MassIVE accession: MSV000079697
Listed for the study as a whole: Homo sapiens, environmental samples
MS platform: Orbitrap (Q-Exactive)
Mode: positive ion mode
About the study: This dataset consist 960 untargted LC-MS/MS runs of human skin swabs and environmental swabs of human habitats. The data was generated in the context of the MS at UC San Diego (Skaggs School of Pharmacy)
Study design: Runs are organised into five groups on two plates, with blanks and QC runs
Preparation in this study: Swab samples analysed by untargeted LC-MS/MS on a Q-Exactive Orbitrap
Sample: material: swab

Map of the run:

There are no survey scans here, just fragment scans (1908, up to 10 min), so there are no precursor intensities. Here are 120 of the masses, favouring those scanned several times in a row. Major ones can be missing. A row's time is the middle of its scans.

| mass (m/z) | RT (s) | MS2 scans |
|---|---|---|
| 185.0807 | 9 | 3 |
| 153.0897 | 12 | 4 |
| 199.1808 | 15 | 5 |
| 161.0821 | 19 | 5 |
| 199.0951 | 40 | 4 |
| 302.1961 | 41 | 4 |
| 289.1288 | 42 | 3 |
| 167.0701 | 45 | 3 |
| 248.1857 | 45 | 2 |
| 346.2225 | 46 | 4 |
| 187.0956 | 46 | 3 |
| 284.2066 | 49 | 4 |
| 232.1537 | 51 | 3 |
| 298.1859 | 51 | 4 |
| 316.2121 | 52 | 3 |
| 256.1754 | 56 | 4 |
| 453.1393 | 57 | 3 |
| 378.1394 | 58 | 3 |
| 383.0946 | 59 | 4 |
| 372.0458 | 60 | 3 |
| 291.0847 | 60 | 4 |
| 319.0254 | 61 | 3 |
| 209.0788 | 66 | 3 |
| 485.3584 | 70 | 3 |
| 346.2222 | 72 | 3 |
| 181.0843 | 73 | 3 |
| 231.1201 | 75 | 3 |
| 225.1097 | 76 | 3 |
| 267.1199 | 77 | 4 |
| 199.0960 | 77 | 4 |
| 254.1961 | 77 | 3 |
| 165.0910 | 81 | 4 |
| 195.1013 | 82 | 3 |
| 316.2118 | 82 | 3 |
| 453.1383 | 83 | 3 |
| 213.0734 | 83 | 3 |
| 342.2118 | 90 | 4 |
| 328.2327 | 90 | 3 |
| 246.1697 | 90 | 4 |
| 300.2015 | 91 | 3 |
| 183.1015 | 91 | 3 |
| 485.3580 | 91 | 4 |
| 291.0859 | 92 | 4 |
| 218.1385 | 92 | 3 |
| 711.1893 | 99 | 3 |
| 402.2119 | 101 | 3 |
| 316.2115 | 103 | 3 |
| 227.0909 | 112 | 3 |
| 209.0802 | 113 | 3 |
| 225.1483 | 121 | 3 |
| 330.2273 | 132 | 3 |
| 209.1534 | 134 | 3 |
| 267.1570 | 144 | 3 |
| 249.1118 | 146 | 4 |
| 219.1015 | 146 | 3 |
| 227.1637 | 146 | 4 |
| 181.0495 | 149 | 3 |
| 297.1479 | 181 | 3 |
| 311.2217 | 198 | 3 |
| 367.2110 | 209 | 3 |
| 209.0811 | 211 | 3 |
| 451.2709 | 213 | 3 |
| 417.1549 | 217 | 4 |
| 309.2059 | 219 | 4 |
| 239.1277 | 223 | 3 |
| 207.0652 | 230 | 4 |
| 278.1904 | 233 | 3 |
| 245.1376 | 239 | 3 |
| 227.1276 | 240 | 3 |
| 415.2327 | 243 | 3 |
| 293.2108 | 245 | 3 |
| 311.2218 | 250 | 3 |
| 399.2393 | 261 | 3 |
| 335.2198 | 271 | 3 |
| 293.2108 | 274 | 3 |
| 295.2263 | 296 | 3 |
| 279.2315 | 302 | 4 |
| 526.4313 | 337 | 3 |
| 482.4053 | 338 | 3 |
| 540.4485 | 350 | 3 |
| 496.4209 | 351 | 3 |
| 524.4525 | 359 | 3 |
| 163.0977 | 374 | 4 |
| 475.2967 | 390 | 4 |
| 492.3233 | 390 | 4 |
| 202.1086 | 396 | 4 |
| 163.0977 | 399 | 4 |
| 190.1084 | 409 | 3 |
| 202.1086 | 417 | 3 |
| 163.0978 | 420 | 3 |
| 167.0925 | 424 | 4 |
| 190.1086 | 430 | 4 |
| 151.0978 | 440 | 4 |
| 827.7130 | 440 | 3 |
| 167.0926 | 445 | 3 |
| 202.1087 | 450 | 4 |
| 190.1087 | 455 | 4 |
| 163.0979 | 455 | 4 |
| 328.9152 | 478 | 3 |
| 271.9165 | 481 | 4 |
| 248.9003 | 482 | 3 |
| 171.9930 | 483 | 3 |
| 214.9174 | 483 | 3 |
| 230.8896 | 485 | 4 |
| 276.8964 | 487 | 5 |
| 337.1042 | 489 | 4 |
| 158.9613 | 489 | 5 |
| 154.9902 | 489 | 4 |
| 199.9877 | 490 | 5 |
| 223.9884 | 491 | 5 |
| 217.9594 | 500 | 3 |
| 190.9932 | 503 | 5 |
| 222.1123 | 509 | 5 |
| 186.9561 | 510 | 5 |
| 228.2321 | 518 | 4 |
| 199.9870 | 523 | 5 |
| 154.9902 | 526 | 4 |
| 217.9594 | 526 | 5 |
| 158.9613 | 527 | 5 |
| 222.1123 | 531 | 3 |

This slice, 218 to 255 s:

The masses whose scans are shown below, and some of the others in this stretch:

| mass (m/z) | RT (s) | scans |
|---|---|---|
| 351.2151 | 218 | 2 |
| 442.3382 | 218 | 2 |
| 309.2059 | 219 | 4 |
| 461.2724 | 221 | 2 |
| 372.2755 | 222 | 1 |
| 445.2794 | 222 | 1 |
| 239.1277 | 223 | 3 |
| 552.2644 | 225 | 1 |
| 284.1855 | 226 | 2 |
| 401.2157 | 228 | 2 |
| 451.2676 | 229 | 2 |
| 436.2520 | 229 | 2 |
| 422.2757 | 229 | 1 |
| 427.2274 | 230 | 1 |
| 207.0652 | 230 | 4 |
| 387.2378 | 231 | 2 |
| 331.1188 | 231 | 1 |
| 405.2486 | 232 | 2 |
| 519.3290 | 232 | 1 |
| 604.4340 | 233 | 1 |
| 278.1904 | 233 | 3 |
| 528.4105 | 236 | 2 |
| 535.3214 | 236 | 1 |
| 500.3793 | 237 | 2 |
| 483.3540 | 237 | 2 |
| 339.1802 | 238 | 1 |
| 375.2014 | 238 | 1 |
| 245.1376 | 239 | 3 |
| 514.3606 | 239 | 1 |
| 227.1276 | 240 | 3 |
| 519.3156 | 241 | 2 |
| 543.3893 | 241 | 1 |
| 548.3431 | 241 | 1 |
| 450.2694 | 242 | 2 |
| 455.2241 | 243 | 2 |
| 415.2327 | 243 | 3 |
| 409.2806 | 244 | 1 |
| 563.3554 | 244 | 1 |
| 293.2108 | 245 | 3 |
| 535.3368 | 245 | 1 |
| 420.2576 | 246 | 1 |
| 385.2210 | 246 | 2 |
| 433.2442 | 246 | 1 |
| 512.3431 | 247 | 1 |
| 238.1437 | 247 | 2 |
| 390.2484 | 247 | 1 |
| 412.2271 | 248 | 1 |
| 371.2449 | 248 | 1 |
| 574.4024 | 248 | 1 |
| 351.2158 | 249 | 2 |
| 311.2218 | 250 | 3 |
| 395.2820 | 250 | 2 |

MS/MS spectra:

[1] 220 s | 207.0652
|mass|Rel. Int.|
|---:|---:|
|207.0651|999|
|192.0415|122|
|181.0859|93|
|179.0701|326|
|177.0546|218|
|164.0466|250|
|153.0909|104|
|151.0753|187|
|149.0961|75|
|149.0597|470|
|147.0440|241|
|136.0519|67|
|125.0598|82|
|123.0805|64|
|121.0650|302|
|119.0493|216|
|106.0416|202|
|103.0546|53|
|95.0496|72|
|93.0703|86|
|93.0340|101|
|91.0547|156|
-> The ion is C11H11O4+. (p = 1.00).
Fragment ions:
  91.0547 C7H7+
  93.0340 C6H5O+
  93.0703 C7H9+
  95.0496 C6H7O+
  103.0546 C8H7+
  106.0416 C7H6O+•
  119.0493 C8H7O+ loss of C3H4O3
  121.0650 C8H9O+ loss of C3H2O3
  123.0805 C8H11O+ loss of C3O3
  125.0598 C7H9O2+ loss of C4H2O2
  136.0519 C8H8O2+•
  147.0440 C9H7O2+ loss of C2H4O2
  149.0597 C9H9O2+ loss of C2H2O2
  151.0753 C9H11O2+ loss of C2O2
  164.0466 C9H8O3+•
  177.0546 C10H9O3+ loss of CH2O
  179.0701 C10H11O3+ loss of CO
  192.0415 C10H8O4+•
  207.0651 C11H11O4+ (precursor)

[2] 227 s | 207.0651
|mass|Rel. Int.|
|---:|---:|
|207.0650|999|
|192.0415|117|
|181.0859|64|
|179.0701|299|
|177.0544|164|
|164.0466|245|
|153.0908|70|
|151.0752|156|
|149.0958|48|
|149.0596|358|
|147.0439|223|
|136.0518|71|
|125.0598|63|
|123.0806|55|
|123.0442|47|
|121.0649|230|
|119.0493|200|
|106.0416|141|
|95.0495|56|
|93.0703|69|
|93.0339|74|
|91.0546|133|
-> The ion is C11H11O4+. (p = 1.00).
Fragment ions:
  91.0546 C7H7+
  93.0339 C6H5O+
  93.0703 C7H9+
  95.0495 C6H7O+
  106.0416 C7H6O+•
  119.0493 C8H7O+ loss of C3H4O3
  121.0649 C8H9O+ loss of C3H2O3
  123.0442 C7H7O2+ loss of C4H4O2
  123.0806 C8H11O+ loss of C3O3
  125.0598 C7H9O2+ loss of C4H2O2
  136.0518 C8H8O2+•
  147.0439 C9H7O2+ loss of C2H4O2
  149.0596 C9H9O2+ loss of C2H2O2
  151.0752 C9H11O2+ loss of C2O2
  164.0466 C9H8O3+•
  177.0544 C10H9O3+ loss of CH2O
  179.0701 C10H11O3+ loss of CO
  192.0415 C10H8O4+•
  207.0650 C11H11O4+ (precursor)

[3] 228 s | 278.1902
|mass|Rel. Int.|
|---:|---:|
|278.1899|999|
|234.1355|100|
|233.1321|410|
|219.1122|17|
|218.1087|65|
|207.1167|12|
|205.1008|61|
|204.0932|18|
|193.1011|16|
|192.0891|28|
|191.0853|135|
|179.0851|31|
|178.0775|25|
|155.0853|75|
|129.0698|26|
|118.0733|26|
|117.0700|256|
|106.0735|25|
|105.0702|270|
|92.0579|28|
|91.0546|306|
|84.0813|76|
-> C20H23N, seen as [M+H]+. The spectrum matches Amitriptyline, c1cccc2c1CCc1ccccc1C2=CCCN(C)C (MSI level 2).
Fragment ions:
  84.0813 C5H10N+
  91.0546 C7H7+ benzyl/tropylium
  105.0702 C8H9+
  117.0700 C9H9+
  129.0698 C10H9+
  155.0853 C12H11+
  179.0851 C14H11+ loss of C6H13N
  191.0853 C15H11+ loss of C5H13N
  193.1011 C15H13+ loss of C5H11N
  205.1008 C16H13+ (piece *C=C1c2ccccc2CCc2ccccc21)
  207.1167 C16H15+ (piece *C=C1c2ccccc2CCc2ccccc21)
  218.1087 C17H14+•
  233.1321 C18H17+ loss of C2H7N
  278.1899 C20H24N+ (precursor)

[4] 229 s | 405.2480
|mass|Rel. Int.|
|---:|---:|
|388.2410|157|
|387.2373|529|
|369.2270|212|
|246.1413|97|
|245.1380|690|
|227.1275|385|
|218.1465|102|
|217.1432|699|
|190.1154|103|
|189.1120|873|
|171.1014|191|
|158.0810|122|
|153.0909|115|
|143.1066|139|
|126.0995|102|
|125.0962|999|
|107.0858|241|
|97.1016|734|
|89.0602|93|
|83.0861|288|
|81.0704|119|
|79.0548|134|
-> Tentative composition C20H37O8+.
Fragment ions:
  79.0548 C6H7+
  81.0704 C6H9+
  83.0861 C6H11+
  89.0602 C4H9O2+
  97.1016 C7H13+
  107.0858 C8H11+
  143.1066 C8H15O2+
  153.0909 C9H13O2+
  171.1014 C9H15O3+
  189.1120 C9H17O4+
  217.1432 C11H21O4+
  227.1275 C12H19O4+
  245.1380 C12H21O5+
  369.2270 C20H33O6+ loss of 2 H2O
  387.2373 C20H35O7+ loss of H2O

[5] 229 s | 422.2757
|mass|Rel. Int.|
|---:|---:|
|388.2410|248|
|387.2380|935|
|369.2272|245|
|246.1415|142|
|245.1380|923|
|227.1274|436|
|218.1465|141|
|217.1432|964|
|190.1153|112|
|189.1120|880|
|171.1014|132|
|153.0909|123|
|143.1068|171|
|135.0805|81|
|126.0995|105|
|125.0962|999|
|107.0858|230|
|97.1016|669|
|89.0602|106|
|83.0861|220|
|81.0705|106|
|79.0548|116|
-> Tentative composition C20H40NO8+.
Fragment ions:
  79.0548 C6H7+
  81.0705 C6H9+
  83.0861 C6H11+
  89.0602 C4H9O2+
  97.1016 C7H13+
  107.0858 C8H11+
  135.0805 C9H11O+
  143.1068 C8H15O2+
  153.0909 C9H13O2+
  171.1014 C9H15O3+
  189.1120 C9H17O4+
  217.1432 C11H21O4+
  227.1274 C12H19O4+
  245.1380 C12H21O5+
  369.2272 C20H33O6+ loss of 2 H2O + NH3
  387.2380 C20H35O7+ loss of H2O + NH3

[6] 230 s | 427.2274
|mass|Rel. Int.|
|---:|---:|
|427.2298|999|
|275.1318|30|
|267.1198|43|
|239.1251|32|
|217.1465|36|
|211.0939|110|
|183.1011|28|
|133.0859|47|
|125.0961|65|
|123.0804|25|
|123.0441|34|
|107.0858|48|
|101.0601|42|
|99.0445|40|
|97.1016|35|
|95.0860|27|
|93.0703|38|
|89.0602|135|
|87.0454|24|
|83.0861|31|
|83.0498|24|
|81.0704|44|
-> Small ions: 123.0441 C7H7O2+, 107.0858 C8H11+, 101.0601 C5H9O2+, 99.0445 C5H7O2+, 97.1016 C7H13+, 95.0860 C7H11+, 93.0703 C7H9+, 89.0602 C4H9O2+, 83.0861 C6H11+, 83.0498 C5H7O+, 81.0704 C6H9+. Commonly read as 89.0602 (polyethylene glycol unit), though other structures fit. Formula: undetermined. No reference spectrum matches.

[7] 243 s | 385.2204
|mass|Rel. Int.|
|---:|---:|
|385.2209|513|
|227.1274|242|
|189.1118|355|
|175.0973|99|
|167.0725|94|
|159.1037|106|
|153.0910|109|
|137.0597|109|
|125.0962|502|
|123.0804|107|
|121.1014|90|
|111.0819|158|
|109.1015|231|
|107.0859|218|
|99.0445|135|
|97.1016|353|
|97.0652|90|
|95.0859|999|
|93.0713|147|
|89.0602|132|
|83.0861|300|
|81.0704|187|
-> Tentative composition C20H33O7+. Another ion of the same compound would help confirm this. (p = 0.64).
Fragment ions:
  81.0704 C6H9+
  83.0861 C6H11+
  89.0602 C4H9O2+
  95.0859 C7H11+
  97.0652 C6H9O+
  97.1016 C7H13+
  99.0445 C5H7O2+
  107.0859 C8H11+
  109.1015 C8H13+
  121.1014 C9H13+
  123.0804 C8H11O+
  137.0597 C8H9O2+
  153.0910 C9H13O2+
  175.0973 C8H15O4+
  189.1118 C9H17O4+
  227.1274 C12H19O4+
  385.2209 C20H33O7+ (precursor)

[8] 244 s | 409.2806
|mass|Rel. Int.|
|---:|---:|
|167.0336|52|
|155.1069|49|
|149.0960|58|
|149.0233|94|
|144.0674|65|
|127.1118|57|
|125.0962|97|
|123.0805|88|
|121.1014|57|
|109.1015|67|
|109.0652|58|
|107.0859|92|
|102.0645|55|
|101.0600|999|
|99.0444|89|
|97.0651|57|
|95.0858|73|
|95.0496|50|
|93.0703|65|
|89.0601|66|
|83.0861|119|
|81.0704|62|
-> Small ions: 127.1118 C8H15O+, 123.0805 C8H11O+, 121.1014 C9H13+, 109.1015 C8H13+, 109.0652 C7H9O+, 107.0859 C8H11+, 101.0600 C5H9O2+, 99.0444 C5H7O2+, 97.0651 C6H9O+, 95.0858 C7H11+, 95.0496 C6H7O+, 93.0703 C7H9+, 89.0601 C4H9O2+, 83.0861 C6H11+, 81.0704 C6H9+. Ranked ion formulas (unconfirmed): C20H41O8+ 0.49; C21H37N4O4+ 0.10. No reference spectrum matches.

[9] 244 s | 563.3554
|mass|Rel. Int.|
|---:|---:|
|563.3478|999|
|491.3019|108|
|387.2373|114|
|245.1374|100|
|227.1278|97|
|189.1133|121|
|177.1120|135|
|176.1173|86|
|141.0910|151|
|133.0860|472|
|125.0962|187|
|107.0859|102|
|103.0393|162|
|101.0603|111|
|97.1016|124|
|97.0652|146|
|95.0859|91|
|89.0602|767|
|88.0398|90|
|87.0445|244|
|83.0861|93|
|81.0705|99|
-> Small ions: 107.0859 C8H11+, 103.0393 C4H7O3+, 101.0603 C5H9O2+, 97.1016 C7H13+, 97.0652 C6H9O+, 95.0859 C7H11+, 89.0602 C4H9O2+, 88.0398 C3H6NO2+, 87.0445 C4H7O2+, 83.0861 C6H11+, 81.0705 C6H9+. Commonly read as 89.0602 (polyethylene glycol unit), though other structures fit. Formula: undetermined. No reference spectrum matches.

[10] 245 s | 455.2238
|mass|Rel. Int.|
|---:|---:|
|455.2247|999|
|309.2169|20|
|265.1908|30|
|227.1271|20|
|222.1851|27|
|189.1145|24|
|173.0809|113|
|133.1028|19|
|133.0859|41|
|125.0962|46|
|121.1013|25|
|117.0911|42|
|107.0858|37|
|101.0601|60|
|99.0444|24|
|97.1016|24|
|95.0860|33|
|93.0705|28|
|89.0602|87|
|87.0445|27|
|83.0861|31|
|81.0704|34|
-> Tentative composition C21H36NaO9+.
Fragment ions:
  81.0704 C6H9+
  83.0861 C6H11+
  87.0445 C4H7O2+
  89.0602 C4H9O2+
  93.0705 C7H9+
  95.0860 C7H11+
  97.1016 C7H13+
  99.0444 C5H7O2+
  101.0601 C5H9O2+
  107.0858 C8H11+
  117.0911 C6H13O2+
  121.1013 C9H13+
  173.0809 C8H13O4+
  227.1271 C12H19O4+
  455.2247 C21H36NaO9+ (precursor)

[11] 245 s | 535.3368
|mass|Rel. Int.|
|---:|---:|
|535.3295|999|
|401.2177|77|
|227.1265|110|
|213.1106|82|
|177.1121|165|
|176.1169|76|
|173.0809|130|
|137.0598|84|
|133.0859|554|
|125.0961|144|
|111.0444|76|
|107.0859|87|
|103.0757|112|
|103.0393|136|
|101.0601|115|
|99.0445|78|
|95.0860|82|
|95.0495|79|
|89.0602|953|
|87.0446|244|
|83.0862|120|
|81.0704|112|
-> Small ions: 111.0444 C6H7O2+, 107.0859 C8H11+, 103.0757 C5H11O2+, 103.0393 C4H7O3+, 101.0601 C5H9O2+, 99.0445 C5H7O2+, 95.0860 C7H11+, 95.0495 C6H7O+, 89.0602 C4H9O2+, 87.0446 C4H7O2+, 83.0862 C6H11+, 81.0704 C6H9+. Commonly read as 89.0602 (polyethylene glycol unit), though other structures fit. Ranked ion formulas (unconfirmed): C25H53NaO8P+ 0.12. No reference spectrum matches.

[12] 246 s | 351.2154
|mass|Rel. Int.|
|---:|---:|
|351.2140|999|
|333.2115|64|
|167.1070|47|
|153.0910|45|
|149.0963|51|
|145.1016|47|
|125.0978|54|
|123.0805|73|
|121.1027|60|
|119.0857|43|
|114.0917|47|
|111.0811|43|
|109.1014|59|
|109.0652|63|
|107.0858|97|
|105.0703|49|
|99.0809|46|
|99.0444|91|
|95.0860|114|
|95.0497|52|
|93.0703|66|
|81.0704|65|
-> Small ions: 149.0963 C10H13O+, 145.1016 C11H13+, 123.0805 C8H11O+, 119.0857 C9H11+, 114.0917 C6H12NO+, 111.0811 C7H11O+, 109.1014 C8H13+, 109.0652 C7H9O+, 107.0858 C8H11+, 105.0703 C8H9+, 99.0809 C6H11O+, 99.0444 C5H7O2+, 95.0860 C7H11+, 95.0497 C6H7O+, 93.0703 C7H9+, 81.0704 C6H9+. Formula: undetermined. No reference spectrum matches.

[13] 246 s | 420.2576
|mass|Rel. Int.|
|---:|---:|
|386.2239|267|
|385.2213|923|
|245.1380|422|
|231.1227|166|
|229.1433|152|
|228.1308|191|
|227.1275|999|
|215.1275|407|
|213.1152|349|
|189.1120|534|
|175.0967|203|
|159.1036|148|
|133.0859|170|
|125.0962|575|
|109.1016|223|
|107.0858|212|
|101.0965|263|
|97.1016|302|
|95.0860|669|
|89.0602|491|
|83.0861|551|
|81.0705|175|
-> Tentative composition C20H38NO8+. (p = 0.75).
Fragment ions:
  81.0705 C6H9+
  83.0861 C6H11+
  89.0602 C4H9O2+
  95.0860 C7H11+
  97.1016 C7H13+
  101.0965 C6H13O+
  107.0858 C8H11+
  109.1016 C8H13+
  159.1036 C11H13N+•
  175.0967 C8H15O4+
  189.1120 C9H17O4+
  213.1152 C14H15NO+•
  215.1275 C11H19O4+
  227.1275 C12H19O4+
  229.1433 C12H21O4+
  231.1227 C11H19O5+
  245.1380 C12H21O5+
  385.2213 C20H33O7+ loss of H2O + NH3

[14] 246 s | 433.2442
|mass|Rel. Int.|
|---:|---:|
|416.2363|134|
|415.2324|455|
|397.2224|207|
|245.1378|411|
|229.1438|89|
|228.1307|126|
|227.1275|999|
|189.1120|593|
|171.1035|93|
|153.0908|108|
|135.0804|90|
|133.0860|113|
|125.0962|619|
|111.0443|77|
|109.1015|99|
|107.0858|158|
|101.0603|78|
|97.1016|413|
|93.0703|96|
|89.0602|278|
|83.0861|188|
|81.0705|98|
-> Likely magnesium adduct ion: MgC18H39N3O5S+. (p = 0.54)

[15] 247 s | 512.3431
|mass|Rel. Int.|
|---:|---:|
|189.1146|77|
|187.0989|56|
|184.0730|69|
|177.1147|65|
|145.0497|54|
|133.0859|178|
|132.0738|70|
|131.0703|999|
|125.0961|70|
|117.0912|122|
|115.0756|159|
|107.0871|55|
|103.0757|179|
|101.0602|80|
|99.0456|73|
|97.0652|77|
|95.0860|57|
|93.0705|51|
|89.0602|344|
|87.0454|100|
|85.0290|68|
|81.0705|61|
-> C24H50NO10+; most likely C24H46O10 as [M+NH4]+. No structure assigned. This scan alone may not settle the call. (p = 0.71).
Fragment ions:
  81.0705 C6H9+
  85.0290 C4H5O2+
  89.0602 C4H9O2+
  93.0705 C7H9+
  95.0860 C7H11+
  97.0652 C6H9O+
  101.0602 C5H9O2+
  103.0757 C5H11O2+
  115.0756 C6H11O2+
  117.0912 C6H13O2+
  131.0703 C6H11O3+
  145.0497 C6H9O4+

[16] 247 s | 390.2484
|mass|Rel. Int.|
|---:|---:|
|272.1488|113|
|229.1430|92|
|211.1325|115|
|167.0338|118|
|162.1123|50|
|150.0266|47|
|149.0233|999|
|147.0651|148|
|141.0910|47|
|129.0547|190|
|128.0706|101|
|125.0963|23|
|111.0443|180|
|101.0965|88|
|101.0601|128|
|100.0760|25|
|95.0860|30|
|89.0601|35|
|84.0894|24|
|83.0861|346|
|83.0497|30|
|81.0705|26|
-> Tentative composition C19H36NO7+. This spectrum alone may not be enough to confirm it. (p = 0.53).
Fragment ions:
  83.0861 C6H11+
  101.0601 C5H9O2+
  101.0965 C6H13O+
  111.0443 C6H7O2+
  128.0706 C6H10NO2+
  129.0547 C6H9O3+
  141.0910 C8H13O2+
  147.0651 C6H11O4+
  149.0233 C8H5O3+
  162.1123 C7H16NO3+
  167.0338 C8H7O4+
  211.1325 C12H19O3+
  229.1430 C12H21O4+
  272.1488 C13H22NO5+

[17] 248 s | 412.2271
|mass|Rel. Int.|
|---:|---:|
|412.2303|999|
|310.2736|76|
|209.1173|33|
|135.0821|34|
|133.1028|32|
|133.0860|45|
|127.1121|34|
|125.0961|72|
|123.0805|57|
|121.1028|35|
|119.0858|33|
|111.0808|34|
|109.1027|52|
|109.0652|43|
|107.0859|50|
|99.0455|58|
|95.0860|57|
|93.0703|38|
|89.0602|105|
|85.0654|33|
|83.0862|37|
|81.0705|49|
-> Small ions: 127.1121 C8H15O+, 123.0805 C8H11O+, 119.0858 C9H11+, 111.0808 C7H11O+, 109.0652 C7H9O+, 107.0859 C8H11+, 95.0860 C7H11+, 93.0703 C7H9+, 89.0602 C4H9O2+, 85.0654 C5H9O+, 83.0862 C6H11+, 81.0705 C6H9+. Commonly read as 89.0602 (polyethylene glycol unit), though other structures fit. Formula: undetermined. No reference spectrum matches.

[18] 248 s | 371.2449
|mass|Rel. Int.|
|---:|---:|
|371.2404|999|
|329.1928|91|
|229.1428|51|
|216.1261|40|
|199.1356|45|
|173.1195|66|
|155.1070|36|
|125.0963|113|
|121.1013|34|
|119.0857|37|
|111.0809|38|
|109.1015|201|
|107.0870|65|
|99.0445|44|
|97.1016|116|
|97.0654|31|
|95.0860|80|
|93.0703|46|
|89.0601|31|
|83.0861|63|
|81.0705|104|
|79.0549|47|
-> Small ions: 155.1070 C9H15O2+, 121.1013 C9H13+, 119.0857 C9H11+, 111.0809 C7H11O+, 109.1015 C8H13+, 99.0445 C5H7O2+, 97.1016 C7H13+, 97.0654 C6H9O+, 95.0860 C7H11+, 93.0703 C7H9+, 89.0601 C4H9O2+, 83.0861 C6H11+, 81.0705 C6H9+, 79.0549 C6H7+. Commonly read as 89.0601 (polyethylene glycol unit), though other structures fit. Formula: undetermined. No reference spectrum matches.

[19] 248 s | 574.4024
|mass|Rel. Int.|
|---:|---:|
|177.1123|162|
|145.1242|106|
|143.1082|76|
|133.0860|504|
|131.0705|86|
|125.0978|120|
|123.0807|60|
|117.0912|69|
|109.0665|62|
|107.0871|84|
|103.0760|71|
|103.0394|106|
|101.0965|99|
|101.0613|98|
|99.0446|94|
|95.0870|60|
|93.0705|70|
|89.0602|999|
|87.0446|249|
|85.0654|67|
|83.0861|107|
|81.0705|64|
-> Small ions: 131.0705 C6H11O3+, 123.0807 C8H11O+, 117.0912 C6H13O2+, 103.0760 C5H11O2+, 103.0394 C4H7O3+, 101.0965 C6H13O+, 99.0446 C5H7O2+, 93.0705 C7H9+, 89.0602 C4H9O2+, 87.0446 C4H7O2+, 85.0654 C5H9O+, 83.0861 C6H11+, 81.0705 C6H9+. Commonly read as 89.0602 (polyethylene glycol unit), though other structures fit. Formula: undetermined. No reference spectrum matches.

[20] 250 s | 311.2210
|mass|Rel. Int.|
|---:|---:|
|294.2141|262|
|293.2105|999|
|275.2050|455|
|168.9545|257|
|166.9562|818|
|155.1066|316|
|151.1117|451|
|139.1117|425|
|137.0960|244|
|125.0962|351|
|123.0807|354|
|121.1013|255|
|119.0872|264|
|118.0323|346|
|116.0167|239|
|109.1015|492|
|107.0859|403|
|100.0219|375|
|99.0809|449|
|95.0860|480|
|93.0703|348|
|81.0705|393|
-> Tentative composition C18H31O4+. (p = 0.59).
Fragment ions:
  81.0705 C6H9+
  93.0703 C7H9+
  95.0860 C7H11+
  99.0809 C6H11O+
  107.0859 C8H11+
  109.1015 C8H13+
  121.1013 C9H13+
  123.0807 C8H11O+
  137.0960 C9H13O+
  139.1117 C9H15O+
  151.1117 C10H15O+
  155.1066 C9H15O2+
  293.2105 C18H29O3+ loss of H2O

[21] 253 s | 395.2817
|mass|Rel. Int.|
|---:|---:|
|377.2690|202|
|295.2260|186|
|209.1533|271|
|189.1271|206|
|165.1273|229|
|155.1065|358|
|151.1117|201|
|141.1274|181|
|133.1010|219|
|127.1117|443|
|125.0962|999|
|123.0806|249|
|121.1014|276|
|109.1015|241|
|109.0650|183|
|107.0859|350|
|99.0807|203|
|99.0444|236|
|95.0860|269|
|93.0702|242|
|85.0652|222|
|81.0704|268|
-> Small ions: 123.0806 C8H11O+, 121.1014 C9H13+, 109.1015 C8H13+, 109.0650 C7H9O+, 107.0859 C8H11+, 99.0807 C6H11O+, 99.0444 C5H7O2+, 95.0860 C7H11+, 93.0702 C7H9+, 85.0652 C5H9O+, 81.0704 C6H9+. Ranked ion formulas (unconfirmed): C20H43O5S+ 0.12; C22H40N2O2P+ 0.11. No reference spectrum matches.

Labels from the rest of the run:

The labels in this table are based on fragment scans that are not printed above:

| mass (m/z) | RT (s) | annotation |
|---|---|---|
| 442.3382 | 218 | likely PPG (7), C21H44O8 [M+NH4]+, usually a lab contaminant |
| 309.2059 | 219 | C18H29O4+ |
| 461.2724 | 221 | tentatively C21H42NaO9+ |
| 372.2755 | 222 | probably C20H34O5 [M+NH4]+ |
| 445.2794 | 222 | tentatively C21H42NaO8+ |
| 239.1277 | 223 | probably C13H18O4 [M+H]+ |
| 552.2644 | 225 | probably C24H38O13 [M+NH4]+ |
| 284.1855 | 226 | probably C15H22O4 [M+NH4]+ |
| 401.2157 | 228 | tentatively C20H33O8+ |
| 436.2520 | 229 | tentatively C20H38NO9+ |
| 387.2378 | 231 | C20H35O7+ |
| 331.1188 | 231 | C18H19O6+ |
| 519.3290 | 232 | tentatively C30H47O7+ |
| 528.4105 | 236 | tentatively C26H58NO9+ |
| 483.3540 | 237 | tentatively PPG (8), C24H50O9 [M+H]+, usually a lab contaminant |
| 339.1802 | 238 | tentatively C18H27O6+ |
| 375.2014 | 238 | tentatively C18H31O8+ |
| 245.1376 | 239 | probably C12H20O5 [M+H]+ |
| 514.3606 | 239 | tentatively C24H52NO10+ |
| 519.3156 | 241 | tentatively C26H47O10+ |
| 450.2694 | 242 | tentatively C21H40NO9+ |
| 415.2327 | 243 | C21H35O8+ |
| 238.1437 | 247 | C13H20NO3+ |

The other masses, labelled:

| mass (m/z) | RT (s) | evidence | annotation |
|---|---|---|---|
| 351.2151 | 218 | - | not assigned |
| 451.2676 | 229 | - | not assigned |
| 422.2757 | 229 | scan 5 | tentatively C20H40NO8+ |
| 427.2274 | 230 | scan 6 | not assigned |
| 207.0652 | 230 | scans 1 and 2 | C11H11O4+ |
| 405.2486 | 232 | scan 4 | tentatively C20H37O8+ |
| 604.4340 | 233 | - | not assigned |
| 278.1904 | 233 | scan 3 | putatively Amitriptyline, C20H23N [M+H]+ |
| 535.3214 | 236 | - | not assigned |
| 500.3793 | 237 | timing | probably [M+NH4]+ of the molecule that gives 483.3540 (tentatively PPG (8)), usually a lab contaminant |
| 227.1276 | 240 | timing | probably [M+H-H2O]+ of the molecule that gives 245.1376 (C12H20O5) |
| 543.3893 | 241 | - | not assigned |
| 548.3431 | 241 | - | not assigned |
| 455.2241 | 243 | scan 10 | tentatively C21H36NaO9+ |
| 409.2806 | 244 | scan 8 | not assigned |
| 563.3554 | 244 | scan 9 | not assigned |
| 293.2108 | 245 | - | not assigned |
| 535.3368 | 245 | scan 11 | not assigned |
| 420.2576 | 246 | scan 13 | tentatively C20H38NO8+ |
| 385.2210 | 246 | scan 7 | tentatively C20H33O7+ |
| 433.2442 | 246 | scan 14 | probably a magnesium adduct ion |
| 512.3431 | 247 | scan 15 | probably C24H46O10 [M+NH4]+ |
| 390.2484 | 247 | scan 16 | tentatively C19H36NO7+ |
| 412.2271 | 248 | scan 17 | not assigned |
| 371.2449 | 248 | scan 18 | not assigned |
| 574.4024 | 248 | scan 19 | not assigned |
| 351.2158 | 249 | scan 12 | not assigned |
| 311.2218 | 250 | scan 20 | tentatively C18H31O4+ |
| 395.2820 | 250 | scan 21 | not assigned |

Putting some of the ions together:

- At 237 s, 2 masses probably come from one molecule, tentatively PPG (8) (C24H50O9), usually a lab contaminant: 483.3540 [M+H]+ and 500.3793 [M+NH4]+.
- At 239 s, 2 masses probably come from one molecule, C12H20O5: 245.1376 [M+H]+ and 227.1276 [M+H-H2O]+.